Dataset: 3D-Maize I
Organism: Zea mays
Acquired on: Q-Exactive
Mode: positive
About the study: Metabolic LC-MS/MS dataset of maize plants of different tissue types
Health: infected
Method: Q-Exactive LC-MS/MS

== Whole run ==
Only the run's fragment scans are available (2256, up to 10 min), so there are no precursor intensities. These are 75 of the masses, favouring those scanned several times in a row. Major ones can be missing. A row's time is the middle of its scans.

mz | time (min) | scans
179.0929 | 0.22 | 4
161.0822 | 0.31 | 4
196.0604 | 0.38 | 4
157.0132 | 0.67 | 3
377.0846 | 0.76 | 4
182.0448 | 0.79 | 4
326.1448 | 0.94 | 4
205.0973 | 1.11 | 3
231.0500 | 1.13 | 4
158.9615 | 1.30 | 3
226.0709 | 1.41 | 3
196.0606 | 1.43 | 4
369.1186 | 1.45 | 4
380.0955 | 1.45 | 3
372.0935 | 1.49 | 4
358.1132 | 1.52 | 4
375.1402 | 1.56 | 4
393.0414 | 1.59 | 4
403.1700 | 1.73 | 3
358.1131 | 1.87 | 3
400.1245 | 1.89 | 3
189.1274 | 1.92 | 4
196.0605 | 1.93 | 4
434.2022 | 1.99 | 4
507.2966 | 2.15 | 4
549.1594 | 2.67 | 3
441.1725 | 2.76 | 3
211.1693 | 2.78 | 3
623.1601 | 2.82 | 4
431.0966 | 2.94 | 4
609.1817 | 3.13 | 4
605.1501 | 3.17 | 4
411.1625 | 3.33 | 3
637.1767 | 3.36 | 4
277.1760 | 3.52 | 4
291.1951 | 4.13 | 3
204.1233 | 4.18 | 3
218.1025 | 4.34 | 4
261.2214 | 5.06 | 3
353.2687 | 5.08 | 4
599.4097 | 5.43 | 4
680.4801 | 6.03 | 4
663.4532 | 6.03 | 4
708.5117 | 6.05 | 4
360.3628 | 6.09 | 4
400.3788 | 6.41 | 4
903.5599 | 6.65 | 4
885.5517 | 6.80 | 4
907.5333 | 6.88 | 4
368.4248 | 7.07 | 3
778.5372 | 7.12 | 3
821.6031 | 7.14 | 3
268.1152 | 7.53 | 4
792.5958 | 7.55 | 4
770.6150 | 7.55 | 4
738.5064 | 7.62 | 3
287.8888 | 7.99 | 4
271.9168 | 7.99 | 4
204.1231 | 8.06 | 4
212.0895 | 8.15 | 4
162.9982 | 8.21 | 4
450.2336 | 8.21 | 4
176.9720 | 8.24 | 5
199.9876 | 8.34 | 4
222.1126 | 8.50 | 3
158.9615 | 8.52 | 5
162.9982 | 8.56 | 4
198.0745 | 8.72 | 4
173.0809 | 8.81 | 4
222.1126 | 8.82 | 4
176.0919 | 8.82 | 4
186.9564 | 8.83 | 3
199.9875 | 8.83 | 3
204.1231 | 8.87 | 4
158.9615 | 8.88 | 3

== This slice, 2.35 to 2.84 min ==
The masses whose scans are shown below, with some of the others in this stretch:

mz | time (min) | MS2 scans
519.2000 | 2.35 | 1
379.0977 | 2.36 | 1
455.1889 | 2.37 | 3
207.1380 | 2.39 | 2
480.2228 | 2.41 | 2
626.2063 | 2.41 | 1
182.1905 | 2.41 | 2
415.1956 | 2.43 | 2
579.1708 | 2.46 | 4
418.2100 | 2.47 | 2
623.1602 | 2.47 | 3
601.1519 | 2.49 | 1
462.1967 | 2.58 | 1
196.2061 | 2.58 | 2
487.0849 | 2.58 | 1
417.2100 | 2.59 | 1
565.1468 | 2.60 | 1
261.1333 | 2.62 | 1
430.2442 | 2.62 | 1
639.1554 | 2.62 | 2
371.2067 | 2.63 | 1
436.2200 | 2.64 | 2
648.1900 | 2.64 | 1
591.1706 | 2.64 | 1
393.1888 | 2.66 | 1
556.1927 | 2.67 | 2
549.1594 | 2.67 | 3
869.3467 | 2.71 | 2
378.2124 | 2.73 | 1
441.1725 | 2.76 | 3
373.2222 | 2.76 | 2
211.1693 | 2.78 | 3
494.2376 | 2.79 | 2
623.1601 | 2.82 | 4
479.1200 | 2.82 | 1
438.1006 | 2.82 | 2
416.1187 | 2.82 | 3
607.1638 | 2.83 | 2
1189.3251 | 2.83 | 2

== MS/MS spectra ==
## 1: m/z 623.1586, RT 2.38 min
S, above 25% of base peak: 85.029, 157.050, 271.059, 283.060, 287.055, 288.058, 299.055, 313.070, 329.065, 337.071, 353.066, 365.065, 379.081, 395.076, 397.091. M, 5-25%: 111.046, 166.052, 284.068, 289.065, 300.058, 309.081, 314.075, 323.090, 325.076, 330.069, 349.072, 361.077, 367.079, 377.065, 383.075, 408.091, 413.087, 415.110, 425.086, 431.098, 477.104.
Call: C28H31O16+; most likely C28H30O16 as [M+H]+. No structure assigned. Likely class: Flavonoids.
Assigned peaks: 477.104: C22H21O12+; 431.098: C21H19O10+; 425.086: C22H17O9+; 415.110: C14H23O14+; 413.087: C21H17O9+; 408.091: C15H20O13+•; 397.091: C21H17O8+; 395.076: C21H15O8+; 383.075: C20H15O8+; 379.081: C21H15O7+; 365.065: C20H13O7+; 361.077: C14H17O11+; 353.066: C19H13O7+; 349.072: C20H13O6+; 337.071: C19H13O6+; 329.065: C17H13O7+; 325.076: C11H17O11+; 313.070: C17H13O6+; 309.081: C11H17O10+; 299.055: C16H11O6+; 287.055: C15H11O6+; 284.068: C16H12O5+•; 283.060: C16H11O5+; 271.059: C15H11O5+; 157.050: C7H9O4+; 85.029: C4H5O2+

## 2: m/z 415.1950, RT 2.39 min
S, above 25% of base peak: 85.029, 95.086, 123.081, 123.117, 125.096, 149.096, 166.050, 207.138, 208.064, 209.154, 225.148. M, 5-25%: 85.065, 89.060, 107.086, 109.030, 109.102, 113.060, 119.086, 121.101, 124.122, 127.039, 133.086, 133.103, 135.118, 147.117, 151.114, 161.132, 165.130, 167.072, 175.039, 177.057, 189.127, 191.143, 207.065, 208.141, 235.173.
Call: C20H31O9+; most likely C20H30O9 as [M+H]+. No structure assigned.
Assigned peaks: 225.148: C13H21O3+; 209.154: C13H21O2+; 207.138: C13H19O2+; 207.065: C11H11O4+; 191.143: C13H19O+; 189.127: C13H17O+; 175.039: C10H7O3+; 161.132: C12H17+; 149.096: C10H13O+; 147.117: C11H15+; 133.086: C6H13O3+; 127.039: C6H7O3+; 125.096: C8H13O+; 123.117: C9H15+; 123.081: C8H11O+; 121.101: C9H13+; 119.086: C9H11+; 113.060: C6H9O2+; 109.102: C8H13+; 107.086: C8H11+; 95.086: C7H11+; 89.060: C4H9O2+; 85.065: C5H9O+; 85.029: C4H5O2+

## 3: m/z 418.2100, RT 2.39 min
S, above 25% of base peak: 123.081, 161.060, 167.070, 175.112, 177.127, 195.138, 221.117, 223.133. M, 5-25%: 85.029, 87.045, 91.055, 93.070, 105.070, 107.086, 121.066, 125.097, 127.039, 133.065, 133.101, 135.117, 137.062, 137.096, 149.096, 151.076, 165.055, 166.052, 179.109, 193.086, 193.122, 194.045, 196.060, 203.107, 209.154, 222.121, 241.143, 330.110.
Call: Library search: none. Formula: undetermined. By mass alone: 149.096 C10H13O+, 137.096 C9H13O+, 135.117 C10H15+, 133.101 C10H13+, 127.039 C6H7O3+, 125.097 C8H13O+, 123.081 C8H11O+, 107.086 C8H11+, 105.070 C8H9+, 93.070 C7H9+, 91.055 C7H7+, 87.045 C4H7O2+, 85.029 C4H5O2+.

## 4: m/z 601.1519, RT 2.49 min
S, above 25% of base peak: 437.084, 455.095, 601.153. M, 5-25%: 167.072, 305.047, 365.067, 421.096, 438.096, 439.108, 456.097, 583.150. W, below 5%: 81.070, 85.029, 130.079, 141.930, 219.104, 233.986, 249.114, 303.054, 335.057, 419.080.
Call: [M+Na]+ of C27H30O14: Vitexin-2''-O-rhamnoside, CC1OC(OC2C(c3c(O)cc(O)c4c(=O)cc(-c5ccc(O)cc5)oc34)OC(CO)C(O)C2O)C(O)C(O)C1O, or an isomer much like it. Likely class: Flavonoids.
Assigned peaks: 601.153: precursor; 455.095: C21H20NaO10+; 437.084: C21H18NaO9+; 419.080: C14H20NaO13+; 365.067: C20H13O7+; 335.057: C19H11O6+; 85.029: C4H5O2+
Structure candidates for C27H30O14 [M+Na]+, most likely first: Vitexin-2''-O-rhamnoside, CC1OC(OC2C(c3c(O)cc(O)c4c(=O)cc(-c5ccc(O)cc5)oc34)OC(CO)C(O)C2O)C(O)C(O)C1O: 0.32; isovitexin 2''-O-rhamnoside, CC1OC(OC2C(c3c(O)cc4oc(-c5ccc(O)cc5)cc(=O)c4c3O)OC(CO)C(O)C2O)C(O)C(O)C1O: 0.07; CC1OC(OC2C(O)C(CO)OC(c3c(O)cc4oc(-c5ccc(O)cc5)cc(=O)c4c3O)C2O)C(O)C(O)C1O: 0.03; something else: 0.58

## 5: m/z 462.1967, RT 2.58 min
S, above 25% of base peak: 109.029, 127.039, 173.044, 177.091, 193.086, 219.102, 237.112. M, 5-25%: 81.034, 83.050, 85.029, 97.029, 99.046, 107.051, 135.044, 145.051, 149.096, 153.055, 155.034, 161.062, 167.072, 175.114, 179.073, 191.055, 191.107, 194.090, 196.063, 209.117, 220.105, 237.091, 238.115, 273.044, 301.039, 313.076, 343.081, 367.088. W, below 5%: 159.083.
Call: C20H32NO11+; most likely C20H28O11 as [M+NH4]+. No structure assigned.
Assigned peaks: 313.076: C10H17O11+; 273.044: C7H13O11+; 237.112: C13H17O4+; 237.091: C16H13O2+; 219.102: C13H15O3+; 209.117: C12H17O3+; 193.086: C11H13O3+; 191.107: C12H15O2+; 191.055: C7H11O6+; 179.073: C13H9N+•; 177.091: C11H13O2+; 173.044: C7H9O5+; 167.072: C12H9N+•; 155.034: C7H7O4+; 153.055: C8H9O3+; 149.096: C10H13O+; 135.044: C8H7O2+; 127.039: C6H7O3+; 109.029: C6H5O2+; 97.029: C5H5O2+; 85.029: C4H5O2+; 83.050: C5H7O+; 81.034: C5H5O+

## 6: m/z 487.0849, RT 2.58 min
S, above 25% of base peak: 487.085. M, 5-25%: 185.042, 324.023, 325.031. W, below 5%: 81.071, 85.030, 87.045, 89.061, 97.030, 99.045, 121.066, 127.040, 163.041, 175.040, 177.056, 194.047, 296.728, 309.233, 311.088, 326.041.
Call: [M+Na]+ of C21H20O12: Hyperoside, O=c1c(OC2OC(CO)C(O)C(O)C2O)c(-c2ccc(O)c(O)c2)oc2cc(O)cc(O)c12, or an isomer much like it.
Assigned peaks: 487.085: precursor; 326.041: C15H11NaO7+•; 325.031: C15H10NaO7+; 324.023: C15H9NaO7+•; 185.042: C6H10NaO5+; 127.040: C6H7O3+
Structure candidates for C21H20O12 [M+Na]+, most likely first: Hyperoside, O=c1c(OC2OC(CO)C(O)C(O)C2O)c(-c2ccc(O)c(O)c2)oc2cc(O)cc(O)c12: 0.29; Isoquercitroside, O=c1c(OC2OC(C(O)CO)C(O)C2O)c(-c2ccc(O)c(O)c2)oc2cc(O)cc(O)c12: 0.09; O=c1c(OC2OC(CO)C(O)C(O)C2O)c(-c2cc(O)cc(O)c2)oc2cc(O)cc(O)c12: 0.03; something else: 0.59

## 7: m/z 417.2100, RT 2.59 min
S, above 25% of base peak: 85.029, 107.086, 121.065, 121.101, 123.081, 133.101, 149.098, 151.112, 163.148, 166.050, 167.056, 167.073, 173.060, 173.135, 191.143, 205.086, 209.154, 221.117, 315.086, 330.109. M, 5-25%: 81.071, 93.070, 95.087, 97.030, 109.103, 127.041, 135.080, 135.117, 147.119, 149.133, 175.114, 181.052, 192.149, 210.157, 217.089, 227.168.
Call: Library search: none. Formula: undetermined. By mass alone: 163.148 C12H19+, 151.112 C10H15O+, 149.133 C11H17+, 135.117 C10H15+, 133.101 C10H13+, 123.081 C8H11O+, 121.101 C9H13+, 121.065 C8H9O+, 107.086 C8H11+, 93.070 C7H9+, 85.029 C4H5O2+, 81.071 C6H9+.

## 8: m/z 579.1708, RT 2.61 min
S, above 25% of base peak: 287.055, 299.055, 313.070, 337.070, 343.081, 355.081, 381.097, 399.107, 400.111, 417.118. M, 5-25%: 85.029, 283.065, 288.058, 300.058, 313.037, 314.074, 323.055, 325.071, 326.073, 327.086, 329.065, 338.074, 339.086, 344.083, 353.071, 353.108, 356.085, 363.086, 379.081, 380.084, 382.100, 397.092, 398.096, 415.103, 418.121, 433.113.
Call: Comes out with scan 4, and the two masses fit one molecule, C27H30O14, as [M+Na]+ there and [M+H]+ here. The ion is then C27H31O14+.
Assigned peaks: 433.113: C21H21O10+; 417.118: C21H21O9+; 415.103: C21H19O9+; 399.107: C21H19O8+; 397.092: C21H17O8+; 381.097: C21H17O7+; 355.081: C19H15O7+; 353.108: C13H21O11+; 353.071: C12H17O12+; 343.081: C18H15O7+; 339.086: C19H15O6+; 337.070: C19H13O6+; 329.065: C17H13O7+; 327.086: C18H15O6+; 325.071: C18H13O6+; 323.055: C18H11O6+; 313.070: C17H13O6+; 299.055: C16H11O6+; 287.055: C15H11O6+; 85.029: C4H5O2+

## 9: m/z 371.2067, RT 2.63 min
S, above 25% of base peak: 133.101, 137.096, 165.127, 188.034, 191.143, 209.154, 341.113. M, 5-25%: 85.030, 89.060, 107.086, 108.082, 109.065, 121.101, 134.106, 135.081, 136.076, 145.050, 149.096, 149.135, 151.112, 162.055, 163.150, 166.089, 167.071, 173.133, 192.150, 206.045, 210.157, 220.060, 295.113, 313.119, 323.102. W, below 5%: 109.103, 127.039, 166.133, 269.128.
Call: Ion formula C19H31O7+; adduct and structure open.
Assigned peaks: 209.154: C13H21O2+; 191.143: C13H19O+; 173.133: C13H17+; 167.071: C9H11O3+; 165.127: C11H17O+; 151.112: C10H15O+; 149.096: C10H13O+; 145.050: C6H9O4+; 137.096: C9H13O+; 135.081: C9H11O+; 133.101: C10H13+; 127.039: C6H7O3+; 121.101: C9H13+; 109.065: C7H9O+; 107.086: C8H11+; 89.060: C4H9O2+

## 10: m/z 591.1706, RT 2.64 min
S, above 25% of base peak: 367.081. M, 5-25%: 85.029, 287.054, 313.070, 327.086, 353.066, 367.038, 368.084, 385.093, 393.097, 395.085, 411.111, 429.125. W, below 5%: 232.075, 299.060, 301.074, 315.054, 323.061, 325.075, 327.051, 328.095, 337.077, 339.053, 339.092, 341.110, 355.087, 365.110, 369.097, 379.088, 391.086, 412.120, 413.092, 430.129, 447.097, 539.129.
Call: Best ion formula, uncertain: C28H31O14+.
Assigned peaks: 393.097: C22H17O7+; 385.093: C20H17O8+; 367.081: C20H15O7+; 365.110: C14H21O11+; 353.066: C19H13O7+; 327.086: C18H15O6+; 313.070: C17H13O6+; 287.054: C15H11O6+; 85.029: C4H5O2+

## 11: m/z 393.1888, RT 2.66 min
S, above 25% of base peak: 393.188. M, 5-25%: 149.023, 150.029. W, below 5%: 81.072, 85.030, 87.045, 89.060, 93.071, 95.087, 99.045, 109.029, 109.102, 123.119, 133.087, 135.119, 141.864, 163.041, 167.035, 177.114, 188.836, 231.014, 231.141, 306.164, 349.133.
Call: Ion formula C19H30NaO7+; adduct and structure open. This ion alone may not settle the call.
Assigned peaks: 393.188: precursor; 167.035: C8H7O4+; 149.023: C8H5O3+; 109.029: C6H5O2+; 99.045: C5H7O2+; 89.060: C4H9O2+; 87.045: C4H7O2+

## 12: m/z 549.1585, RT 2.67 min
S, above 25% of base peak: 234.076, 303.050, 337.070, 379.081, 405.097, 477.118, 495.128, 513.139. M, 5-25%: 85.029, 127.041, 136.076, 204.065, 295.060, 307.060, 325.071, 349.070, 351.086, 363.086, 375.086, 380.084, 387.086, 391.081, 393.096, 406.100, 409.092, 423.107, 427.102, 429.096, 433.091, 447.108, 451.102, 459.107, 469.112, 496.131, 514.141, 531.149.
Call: C26H29O13+; most likely C26H28O13 as [M+H]+. No structure assigned.
Assigned peaks: 531.149: C26H27O12+ loss of H2O; 513.139: C26H25O11+ loss of 2 H2O; 495.128: C26H23O10+ loss of 3 H2O; 477.118: C26H21O9+; 469.112: C24H21O10+; 459.107: C26H19O8+; 451.102: C24H19O9+; 447.108: C25H19O8+; 433.091: C24H17O8+; 429.096: C25H17O7+; 427.102: C22H19O9+; 423.107: C23H19O8+; 405.097: C23H17O7+; 387.086: C23H15O6+; 351.086: C20H15O6+; 337.070: C19H13O6+; 325.071: C18H13O6+; 307.060: C18H11O5+; 303.050: C15H11O7+; 295.060: C17H11O5+; 85.029: C4H5O2+
Structure candidates for C26H28O13 [M+H]+, most likely first: CC1OC(c2c(O)c(C3OCC(O)C(O)C3O)c3oc(-c4ccc(O)cc4)cc(=O)c3c2O)C(O)C(O)C1O (in silico): 0.06; CC1OC(c2c(O)c(C3OCC(O)C(O)C3O)c(O)c3c(=O)cc(-c4ccc(O)cc4)oc23)C(O)C(O)C1O (in silico): 0.04; something else: 0.90

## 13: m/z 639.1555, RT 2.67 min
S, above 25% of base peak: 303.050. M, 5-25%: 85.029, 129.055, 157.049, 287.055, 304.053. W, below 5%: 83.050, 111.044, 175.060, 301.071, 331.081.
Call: Ion formula C28H31O17+; adduct and structure open.
Assigned peaks: 303.050: C15H11O7+; 287.055: C15H11O6+; 157.049: C7H9O4+; 129.055: C6H9O3+; 85.029: C4H5O2+

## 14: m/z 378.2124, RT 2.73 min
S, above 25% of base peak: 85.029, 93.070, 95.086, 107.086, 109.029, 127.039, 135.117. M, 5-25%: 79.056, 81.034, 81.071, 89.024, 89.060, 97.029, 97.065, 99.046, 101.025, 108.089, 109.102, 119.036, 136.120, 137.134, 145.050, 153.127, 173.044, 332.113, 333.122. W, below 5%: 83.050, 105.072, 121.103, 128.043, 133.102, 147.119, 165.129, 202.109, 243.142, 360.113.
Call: Level 3: related to the [M+NH4]+ ion of 2-[(2E)-4-hydroxy-3,7-dimethylocta-2,6-dienoxy]-6-(hydroxymethyl)oxane-3,4,5-triol, CC(C)=CCC(O)C(C)=CCOC1OC(CO)C(O)C(O)C1O, with +CO (+27.9949 Da). So [M+NH4]+ of C17H28O8. The scaffold is a hypothesis.
Assigned peaks: 173.044: C7H9O5+; 153.127: C10H17O+; 145.050: C6H9O4+; 135.117: C10H15+; 127.039: C6H7O3+; 109.102: C8H13+; 109.029: C6H5O2+; 107.086: C8H11+; 97.065: C6H9O+; 97.029: C5H5O2+; 95.086: C7H11+; 93.070: C7H9+; 89.024: C3H5O3+; 85.029: C4H5O2+; 81.034: C5H5O+

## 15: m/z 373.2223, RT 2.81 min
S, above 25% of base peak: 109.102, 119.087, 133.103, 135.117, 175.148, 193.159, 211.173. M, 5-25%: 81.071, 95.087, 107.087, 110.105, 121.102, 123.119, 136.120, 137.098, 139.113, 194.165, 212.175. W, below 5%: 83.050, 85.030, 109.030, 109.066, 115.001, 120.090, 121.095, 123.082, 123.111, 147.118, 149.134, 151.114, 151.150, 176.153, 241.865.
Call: Best ion formula, uncertain: C19H33O7+. The call may need more than this one scan.
Assigned peaks: 193.159: C13H21O+; 175.148: C13H19+; 139.113: C9H15O+; 135.117: C10H15+; 123.082: C8H11O+; 121.102: C9H13+; 109.102: C8H13+
Structure candidates for C19H32O7 [M+H]+, most likely first: CC1=C(CCC(C)OC2OC(CO)C(O)C(O)C2O)C(C)(C)CC(=O)C1: 0.35; something else: 0.65

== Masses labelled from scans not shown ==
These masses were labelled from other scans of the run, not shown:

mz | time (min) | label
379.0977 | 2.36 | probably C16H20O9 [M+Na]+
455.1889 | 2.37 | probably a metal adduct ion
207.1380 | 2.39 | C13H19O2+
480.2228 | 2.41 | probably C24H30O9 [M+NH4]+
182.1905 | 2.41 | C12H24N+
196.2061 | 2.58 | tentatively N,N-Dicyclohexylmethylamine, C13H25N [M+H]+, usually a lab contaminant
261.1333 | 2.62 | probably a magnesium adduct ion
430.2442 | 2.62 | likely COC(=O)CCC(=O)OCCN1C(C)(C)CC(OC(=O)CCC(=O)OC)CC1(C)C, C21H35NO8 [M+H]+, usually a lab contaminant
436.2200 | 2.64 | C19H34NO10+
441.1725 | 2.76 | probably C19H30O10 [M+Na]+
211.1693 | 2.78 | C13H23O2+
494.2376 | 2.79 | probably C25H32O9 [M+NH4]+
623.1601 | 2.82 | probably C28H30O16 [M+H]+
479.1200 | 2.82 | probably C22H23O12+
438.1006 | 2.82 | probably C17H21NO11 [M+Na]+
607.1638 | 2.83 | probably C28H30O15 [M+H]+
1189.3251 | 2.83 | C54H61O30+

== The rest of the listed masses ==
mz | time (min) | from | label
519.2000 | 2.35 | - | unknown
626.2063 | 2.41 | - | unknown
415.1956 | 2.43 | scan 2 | probably C20H30O9 [M+H]+
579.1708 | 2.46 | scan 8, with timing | probably [M+H]+ of the molecule that gives 601.1519 (Vitexin-2''-O-rhamnoside or an isomer)
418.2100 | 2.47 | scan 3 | unknown
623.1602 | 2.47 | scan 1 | probably C28H30O16 [M+H]+
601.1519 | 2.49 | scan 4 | Vitexin-2''-O-rhamnoside or an isomer, C27H30O14 [M+Na]+
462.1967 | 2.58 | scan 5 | probably C20H28O11 [M+NH4]+
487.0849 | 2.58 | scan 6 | Hyperoside or an isomer, C21H20O12 [M+Na]+
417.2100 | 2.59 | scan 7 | unknown
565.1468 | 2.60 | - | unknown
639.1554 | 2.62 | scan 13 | C28H31O17+
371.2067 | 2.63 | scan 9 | C19H31O7+
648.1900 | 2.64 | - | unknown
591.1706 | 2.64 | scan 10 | tentatively C28H31O14+
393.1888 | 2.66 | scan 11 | probably C19H30NaO7+
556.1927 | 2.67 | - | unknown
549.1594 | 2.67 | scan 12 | probably C26H28O13 [M+H]+
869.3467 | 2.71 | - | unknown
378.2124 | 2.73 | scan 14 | probably C17H28O8 [M+NH4]+
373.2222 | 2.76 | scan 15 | tentatively C19H33O7+
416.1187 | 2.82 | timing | probably [M+H]+ of the molecule that gives 438.1006 (C17H21NO11)

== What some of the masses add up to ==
- At 2.49 min, 2 masses probably come from one molecule, Vitexin-2''-O-rhamnoside or an isomer (C27H30O14): 601.1519 [M+Na]+ and 579.1708 [M+H]+.
- At 2.82 min, 2 masses probably come from one molecule, C17H21NO11: 438.1006 [M+Na]+ and 416.1187 [M+H]+.